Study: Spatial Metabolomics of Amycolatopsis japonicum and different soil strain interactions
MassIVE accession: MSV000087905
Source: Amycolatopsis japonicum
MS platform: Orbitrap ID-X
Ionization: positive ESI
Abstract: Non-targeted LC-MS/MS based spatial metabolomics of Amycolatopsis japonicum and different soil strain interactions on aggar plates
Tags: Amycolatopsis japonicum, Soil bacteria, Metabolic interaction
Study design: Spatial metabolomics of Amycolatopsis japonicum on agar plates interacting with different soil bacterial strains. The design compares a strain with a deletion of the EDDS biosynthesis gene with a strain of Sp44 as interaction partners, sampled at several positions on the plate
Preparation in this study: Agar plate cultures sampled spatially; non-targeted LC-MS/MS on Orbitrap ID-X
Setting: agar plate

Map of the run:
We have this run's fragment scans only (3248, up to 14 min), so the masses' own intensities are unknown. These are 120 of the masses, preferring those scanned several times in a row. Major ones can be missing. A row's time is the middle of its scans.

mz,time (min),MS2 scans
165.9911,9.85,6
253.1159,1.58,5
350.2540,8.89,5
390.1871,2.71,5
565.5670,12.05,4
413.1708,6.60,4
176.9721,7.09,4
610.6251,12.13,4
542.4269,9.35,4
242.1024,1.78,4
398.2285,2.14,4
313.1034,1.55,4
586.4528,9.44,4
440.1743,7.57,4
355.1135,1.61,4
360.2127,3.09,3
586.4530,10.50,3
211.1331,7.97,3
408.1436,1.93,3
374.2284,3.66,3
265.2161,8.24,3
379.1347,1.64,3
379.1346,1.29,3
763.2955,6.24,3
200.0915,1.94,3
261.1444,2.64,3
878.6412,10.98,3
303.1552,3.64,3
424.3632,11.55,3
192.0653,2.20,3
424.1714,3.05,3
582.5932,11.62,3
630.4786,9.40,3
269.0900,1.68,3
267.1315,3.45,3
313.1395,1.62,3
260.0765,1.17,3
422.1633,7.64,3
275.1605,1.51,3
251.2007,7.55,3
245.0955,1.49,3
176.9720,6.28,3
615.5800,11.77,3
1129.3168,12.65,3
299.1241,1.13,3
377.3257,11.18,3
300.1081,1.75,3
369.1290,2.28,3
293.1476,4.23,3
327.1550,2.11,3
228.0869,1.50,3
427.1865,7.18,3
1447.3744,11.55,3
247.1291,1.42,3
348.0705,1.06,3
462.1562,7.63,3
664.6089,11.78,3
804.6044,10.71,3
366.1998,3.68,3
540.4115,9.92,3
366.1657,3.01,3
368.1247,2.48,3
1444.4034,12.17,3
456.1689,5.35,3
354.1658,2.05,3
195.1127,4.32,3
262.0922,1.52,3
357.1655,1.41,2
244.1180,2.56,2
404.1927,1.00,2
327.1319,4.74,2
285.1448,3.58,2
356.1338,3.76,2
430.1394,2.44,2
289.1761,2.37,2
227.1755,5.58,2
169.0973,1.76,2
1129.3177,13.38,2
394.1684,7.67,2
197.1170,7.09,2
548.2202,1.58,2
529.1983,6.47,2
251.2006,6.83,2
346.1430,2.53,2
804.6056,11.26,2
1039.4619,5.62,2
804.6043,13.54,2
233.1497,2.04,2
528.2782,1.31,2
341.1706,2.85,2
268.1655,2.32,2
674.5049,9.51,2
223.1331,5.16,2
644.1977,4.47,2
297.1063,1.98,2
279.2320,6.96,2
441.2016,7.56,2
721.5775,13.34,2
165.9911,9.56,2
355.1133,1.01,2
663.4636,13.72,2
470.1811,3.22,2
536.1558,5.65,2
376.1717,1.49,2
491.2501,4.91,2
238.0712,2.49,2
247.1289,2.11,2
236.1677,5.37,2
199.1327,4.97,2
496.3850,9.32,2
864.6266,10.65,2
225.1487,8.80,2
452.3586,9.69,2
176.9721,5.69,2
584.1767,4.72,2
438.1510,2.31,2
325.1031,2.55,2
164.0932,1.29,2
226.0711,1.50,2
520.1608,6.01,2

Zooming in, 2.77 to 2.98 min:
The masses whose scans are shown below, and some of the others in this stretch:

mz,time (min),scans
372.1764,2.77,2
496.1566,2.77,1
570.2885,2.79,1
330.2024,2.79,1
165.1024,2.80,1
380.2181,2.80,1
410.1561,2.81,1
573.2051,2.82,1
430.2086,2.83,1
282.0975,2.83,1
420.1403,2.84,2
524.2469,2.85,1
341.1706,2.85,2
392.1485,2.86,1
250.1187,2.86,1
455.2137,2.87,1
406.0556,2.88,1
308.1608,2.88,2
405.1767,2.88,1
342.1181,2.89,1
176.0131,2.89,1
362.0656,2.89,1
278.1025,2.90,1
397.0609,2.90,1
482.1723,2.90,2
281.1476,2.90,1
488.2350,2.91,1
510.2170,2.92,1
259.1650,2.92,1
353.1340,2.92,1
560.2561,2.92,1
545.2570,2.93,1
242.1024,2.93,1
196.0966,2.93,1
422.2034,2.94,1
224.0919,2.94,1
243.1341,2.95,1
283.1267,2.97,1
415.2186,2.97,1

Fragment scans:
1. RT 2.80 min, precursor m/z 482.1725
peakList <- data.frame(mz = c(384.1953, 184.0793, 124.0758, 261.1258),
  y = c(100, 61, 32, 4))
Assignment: Tentative formulas, best first: C20H33KN3O6S+, score 0.12. Losses from the precursor: H3PO4 to 384.1953. By mass alone: 124.0758 C7H10NO+.

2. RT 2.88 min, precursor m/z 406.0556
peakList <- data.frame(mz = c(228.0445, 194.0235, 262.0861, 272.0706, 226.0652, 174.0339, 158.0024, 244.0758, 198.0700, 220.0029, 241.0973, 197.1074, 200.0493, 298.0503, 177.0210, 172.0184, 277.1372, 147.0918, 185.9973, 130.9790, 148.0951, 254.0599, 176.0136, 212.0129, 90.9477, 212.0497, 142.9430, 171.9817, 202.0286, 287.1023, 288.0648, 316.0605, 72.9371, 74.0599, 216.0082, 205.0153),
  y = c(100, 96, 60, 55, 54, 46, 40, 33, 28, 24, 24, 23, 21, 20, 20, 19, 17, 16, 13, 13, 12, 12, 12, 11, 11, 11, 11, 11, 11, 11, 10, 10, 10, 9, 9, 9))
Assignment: Tentative formulas, best first: C13H16N3O10S+, score 0.61. Top candidate: [M+H]+ of C13H15N3O10S. By mass alone: 147.0918 C9H11N2+, 74.0599 C3H8NO+.

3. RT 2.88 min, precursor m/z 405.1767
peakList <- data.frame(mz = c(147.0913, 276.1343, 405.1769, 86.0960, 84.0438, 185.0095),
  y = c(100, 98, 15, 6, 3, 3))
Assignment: Tentative formulas, best first: C19H25N4O6+, score 0.60. Top candidate: [M+H]+ of C19H24N4O6. If C19H25N4O6+: fragment formulas: 276.1343 C14H18N3O3+, 147.0913 C9H11N2+. Losses from the precursor: C5H7NO3 to 276.1343.

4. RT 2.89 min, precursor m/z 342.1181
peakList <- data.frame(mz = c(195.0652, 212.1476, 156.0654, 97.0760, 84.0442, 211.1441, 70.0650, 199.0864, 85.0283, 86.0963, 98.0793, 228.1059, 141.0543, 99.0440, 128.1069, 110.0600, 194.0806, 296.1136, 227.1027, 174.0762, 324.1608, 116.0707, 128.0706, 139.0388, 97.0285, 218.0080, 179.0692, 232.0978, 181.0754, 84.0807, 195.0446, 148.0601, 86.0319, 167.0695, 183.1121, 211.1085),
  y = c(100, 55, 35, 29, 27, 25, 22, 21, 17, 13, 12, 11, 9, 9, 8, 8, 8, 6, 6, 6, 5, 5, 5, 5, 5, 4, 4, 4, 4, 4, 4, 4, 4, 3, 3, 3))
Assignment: Tentative composition C15H20NO8+.

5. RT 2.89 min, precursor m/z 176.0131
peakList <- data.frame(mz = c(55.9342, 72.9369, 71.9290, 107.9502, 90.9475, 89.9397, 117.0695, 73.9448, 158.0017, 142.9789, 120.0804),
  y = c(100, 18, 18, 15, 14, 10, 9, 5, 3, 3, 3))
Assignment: Likely inorganic or metal-containing ion.

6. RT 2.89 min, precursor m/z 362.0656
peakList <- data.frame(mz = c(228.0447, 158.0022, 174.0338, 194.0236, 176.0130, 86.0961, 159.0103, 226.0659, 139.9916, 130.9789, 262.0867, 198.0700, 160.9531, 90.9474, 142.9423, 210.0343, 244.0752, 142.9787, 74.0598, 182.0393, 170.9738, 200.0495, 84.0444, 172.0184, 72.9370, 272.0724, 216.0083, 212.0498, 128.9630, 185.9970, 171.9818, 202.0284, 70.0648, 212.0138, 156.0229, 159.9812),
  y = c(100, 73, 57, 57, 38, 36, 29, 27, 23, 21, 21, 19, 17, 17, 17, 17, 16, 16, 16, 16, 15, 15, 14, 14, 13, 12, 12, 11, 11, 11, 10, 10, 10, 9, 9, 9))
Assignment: Probably not a sample metabolite as such: iron adduct ion, FeC13H22O8+.

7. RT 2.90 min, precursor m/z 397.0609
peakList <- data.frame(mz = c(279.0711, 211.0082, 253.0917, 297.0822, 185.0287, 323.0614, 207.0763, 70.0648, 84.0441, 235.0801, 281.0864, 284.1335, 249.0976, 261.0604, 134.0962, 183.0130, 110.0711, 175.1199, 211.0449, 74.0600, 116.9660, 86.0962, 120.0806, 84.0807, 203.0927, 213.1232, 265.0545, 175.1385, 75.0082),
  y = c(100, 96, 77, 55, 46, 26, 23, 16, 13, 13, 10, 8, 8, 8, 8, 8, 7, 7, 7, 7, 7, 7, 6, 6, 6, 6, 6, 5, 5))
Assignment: By mass alone: 134.0962 C9H12N+, 110.0711 C5H8N3+, 84.0441 C4H6NO+, 74.0600 C3H8NO+, 70.0648 C4H8N+.

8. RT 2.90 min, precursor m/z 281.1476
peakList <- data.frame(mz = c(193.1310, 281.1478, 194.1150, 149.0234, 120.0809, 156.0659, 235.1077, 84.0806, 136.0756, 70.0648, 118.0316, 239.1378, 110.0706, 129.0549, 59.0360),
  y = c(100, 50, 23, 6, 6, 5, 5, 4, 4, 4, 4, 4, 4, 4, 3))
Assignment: Assigned ions: 194.1150 C9H17NNaO2+, 193.1310 C9H18N2NaO+, 156.0659 C7H10NO3+, 149.0234 C8H5O3+, 120.0809 C8H10N+, 84.0806 C5H10N+. C12H22N2NaO4+; most likely C12H22N2O4 as [M+Na]+. No structure assigned. Likely class: Carboxylic acids and derivatives.
Chance of each structure for C12H22N2O4 [M+Na]+:
CCCC(=O)NCCCCC(NC(C)=O)C(=O)O (in silico) (12%)
CC(=O)NCCCCCCC(NC(C)=O)C(=O)O (in silico) (3%)
something else (85%)

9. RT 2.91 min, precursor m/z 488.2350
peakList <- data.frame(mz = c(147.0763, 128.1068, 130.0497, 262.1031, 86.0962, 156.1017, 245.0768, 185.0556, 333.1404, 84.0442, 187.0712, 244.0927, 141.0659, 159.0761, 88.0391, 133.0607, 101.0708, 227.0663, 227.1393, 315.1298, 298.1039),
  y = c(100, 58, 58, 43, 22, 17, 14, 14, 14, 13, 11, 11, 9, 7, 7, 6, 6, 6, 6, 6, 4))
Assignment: C20H34N5O9+; most likely C20H33N5O9 as [M+H]+. No structure assigned.

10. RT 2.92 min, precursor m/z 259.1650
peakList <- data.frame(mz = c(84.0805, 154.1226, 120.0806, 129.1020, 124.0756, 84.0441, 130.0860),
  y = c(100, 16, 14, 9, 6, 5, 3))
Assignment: Comes out with scan 8, and together they fit one molecule, C12H22N2O4, as [M+Na]+ there and [M+H]+ here. So this ion is probably C12H23N2O4+.
Chance of each structure for C12H22N2O4 [M+H]+:
CCCC(=O)NCCCCC(NC(C)=O)C(=O)O (in silico) (20%)
CCCC(=O)NC(CCCCNC(C)=O)C(=O)O (in silico) (4%)
something else (76%)

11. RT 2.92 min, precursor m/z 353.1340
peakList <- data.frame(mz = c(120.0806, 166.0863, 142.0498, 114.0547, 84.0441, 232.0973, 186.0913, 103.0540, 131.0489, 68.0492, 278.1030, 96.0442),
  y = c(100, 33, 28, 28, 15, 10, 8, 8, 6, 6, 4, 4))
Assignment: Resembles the [M+H]+ spectrum of Glutamylphenylalanine (NC(CCC(=O)NC(Cc1ccccc1)C(=O)O)C(=O)O, m/z 295.1288); the precursor differs by +C2H2O2. 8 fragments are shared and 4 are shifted. Likely C16H20N2O7, observed as [M+H]+. The scaffold is a hypothesis.

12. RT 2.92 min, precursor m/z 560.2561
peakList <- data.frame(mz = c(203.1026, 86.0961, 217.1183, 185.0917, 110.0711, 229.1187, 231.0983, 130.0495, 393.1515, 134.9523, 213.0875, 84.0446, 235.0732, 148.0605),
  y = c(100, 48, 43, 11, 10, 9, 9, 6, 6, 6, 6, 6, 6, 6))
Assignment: Fragments: 229.1187 C10H17N2O4+, 217.1183 C9H17N2O4+, 203.1026 C8H15N2O4+, 185.0917 C8H13N2O3+, 110.0711 C5H8N3+, 86.0961 C5H12N+. C23H38N5O11+; most likely C23H37N5O11 as [M+H]+. No structure assigned.

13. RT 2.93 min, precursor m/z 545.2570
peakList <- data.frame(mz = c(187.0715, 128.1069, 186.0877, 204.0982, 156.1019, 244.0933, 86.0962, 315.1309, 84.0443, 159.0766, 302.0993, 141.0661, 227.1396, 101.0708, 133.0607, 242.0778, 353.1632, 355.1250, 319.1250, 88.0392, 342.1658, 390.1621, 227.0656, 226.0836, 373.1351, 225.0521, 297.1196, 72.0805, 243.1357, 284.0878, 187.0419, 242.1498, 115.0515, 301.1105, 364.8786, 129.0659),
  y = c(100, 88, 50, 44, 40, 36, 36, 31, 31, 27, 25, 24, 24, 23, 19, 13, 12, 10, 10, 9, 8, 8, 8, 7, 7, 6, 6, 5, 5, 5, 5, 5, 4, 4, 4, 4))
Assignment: C22H37N6O10+; most likely C22H36N6O10 as [M+H]+. No structure assigned.

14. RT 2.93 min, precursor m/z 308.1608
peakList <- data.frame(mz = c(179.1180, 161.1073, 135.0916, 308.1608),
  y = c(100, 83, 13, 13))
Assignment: Fragments: 179.1180 C10H15N2O+, 161.1073 C10H13N2+, 135.0916 C8H11N2+. Tentative composition C15H22N3O4+.

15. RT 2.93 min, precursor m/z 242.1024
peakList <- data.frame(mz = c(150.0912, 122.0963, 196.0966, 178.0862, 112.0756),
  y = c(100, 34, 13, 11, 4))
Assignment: C11H16NO5+; most likely C11H15NO5 as [M+H]+. No structure assigned. Likely class: Carboxylic acids and derivatives.
Chance of each structure for C11H15NO5 [M+H]+:
2-(4-ethenyl-2-oxopyrrolidin-1-yl)pentanedioic acid, C=CC1CC(=O)N(C(CCC(=O)O)C(=O)O)C1 (14%)
O=C(O)C1CCC(=O)N1C1(C(=O)O)CCCC1 (in silico) (6%)
something else (80%)

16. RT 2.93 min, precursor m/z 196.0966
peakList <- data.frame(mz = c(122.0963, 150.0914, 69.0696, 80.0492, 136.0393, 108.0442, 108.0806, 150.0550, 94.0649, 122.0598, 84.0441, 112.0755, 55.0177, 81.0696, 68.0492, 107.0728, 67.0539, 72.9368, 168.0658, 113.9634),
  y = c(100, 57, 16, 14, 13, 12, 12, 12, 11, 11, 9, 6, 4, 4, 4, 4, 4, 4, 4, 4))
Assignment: Peaks explained: 150.0914 C9H12NO+, 122.0963 C8H12N+, 80.0492 C5H6N+, 69.0696 C5H9+. The ion is C10H14NO3+.

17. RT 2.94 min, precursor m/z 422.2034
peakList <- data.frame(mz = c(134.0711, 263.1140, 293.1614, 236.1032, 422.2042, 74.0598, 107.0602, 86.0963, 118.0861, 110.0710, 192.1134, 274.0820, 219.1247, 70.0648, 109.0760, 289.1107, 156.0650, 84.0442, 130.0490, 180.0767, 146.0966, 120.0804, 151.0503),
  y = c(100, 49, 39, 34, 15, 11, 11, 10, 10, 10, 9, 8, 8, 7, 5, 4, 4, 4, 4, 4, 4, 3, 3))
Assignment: Tentative composition C19H28N5O6+. Another ion of the same compound would help confirm this.

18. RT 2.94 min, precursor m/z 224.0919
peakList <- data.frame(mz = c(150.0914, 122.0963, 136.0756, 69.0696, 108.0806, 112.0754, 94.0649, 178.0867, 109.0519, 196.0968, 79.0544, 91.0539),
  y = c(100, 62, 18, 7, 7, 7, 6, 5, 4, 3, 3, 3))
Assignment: C11H14NO4+; most likely C11H13NO4 as [M+H]+. No structure assigned.

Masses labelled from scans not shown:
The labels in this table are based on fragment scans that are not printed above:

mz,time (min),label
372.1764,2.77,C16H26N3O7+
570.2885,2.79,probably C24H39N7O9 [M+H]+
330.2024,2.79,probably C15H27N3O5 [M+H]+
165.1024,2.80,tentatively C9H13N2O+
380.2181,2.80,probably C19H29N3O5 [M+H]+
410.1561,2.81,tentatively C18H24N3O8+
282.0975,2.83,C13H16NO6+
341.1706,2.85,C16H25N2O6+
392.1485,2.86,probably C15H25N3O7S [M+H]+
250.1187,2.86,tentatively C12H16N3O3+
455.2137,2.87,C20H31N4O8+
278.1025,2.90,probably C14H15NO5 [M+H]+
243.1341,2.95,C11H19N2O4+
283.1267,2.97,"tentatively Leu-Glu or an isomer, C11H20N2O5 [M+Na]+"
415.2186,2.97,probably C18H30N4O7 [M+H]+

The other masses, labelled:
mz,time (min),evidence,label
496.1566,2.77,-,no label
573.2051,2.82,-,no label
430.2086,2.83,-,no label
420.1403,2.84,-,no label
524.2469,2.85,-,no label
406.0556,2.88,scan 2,no label
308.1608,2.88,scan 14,tentatively C15H22N3O4+
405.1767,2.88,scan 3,no label
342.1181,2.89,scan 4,tentatively C15H20NO8+
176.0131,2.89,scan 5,probably an inorganic or metal-containing ion
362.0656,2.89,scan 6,probably an iron adduct ion
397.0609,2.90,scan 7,no label
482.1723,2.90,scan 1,no label
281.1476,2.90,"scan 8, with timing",probably [M+Na]+ of the molecule that gives 259.1650 (C12H22N2O4)
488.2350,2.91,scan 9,probably C20H33N5O9 [M+H]+
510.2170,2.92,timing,probably [M+Na]+ of the molecule that gives 488.2350 (C20H33N5O9)
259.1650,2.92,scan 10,probably C12H22N2O4 [M+H]+
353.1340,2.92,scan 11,probably C16H20N2O7 [M+H]+
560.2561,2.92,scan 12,probably C23H37N5O11 [M+H]+
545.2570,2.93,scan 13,probably C22H36N6O10 [M+H]+
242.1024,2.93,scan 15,probably C11H15NO5 [M+H]+
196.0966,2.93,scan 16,C10H14NO3+
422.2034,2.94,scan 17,tentatively C19H28N5O6+
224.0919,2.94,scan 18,probably C11H13NO4 [M+H]+

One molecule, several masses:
- At 2.91 min, 2 masses probably come from one molecule, C20H33N5O9: 488.2350 [M+H]+ and 510.2170 [M+Na]+.
- At 2.92 min, 2 masses probably come from one molecule, C12H22N2O4: 259.1650 [M+H]+ and 281.1476 [M+Na]+.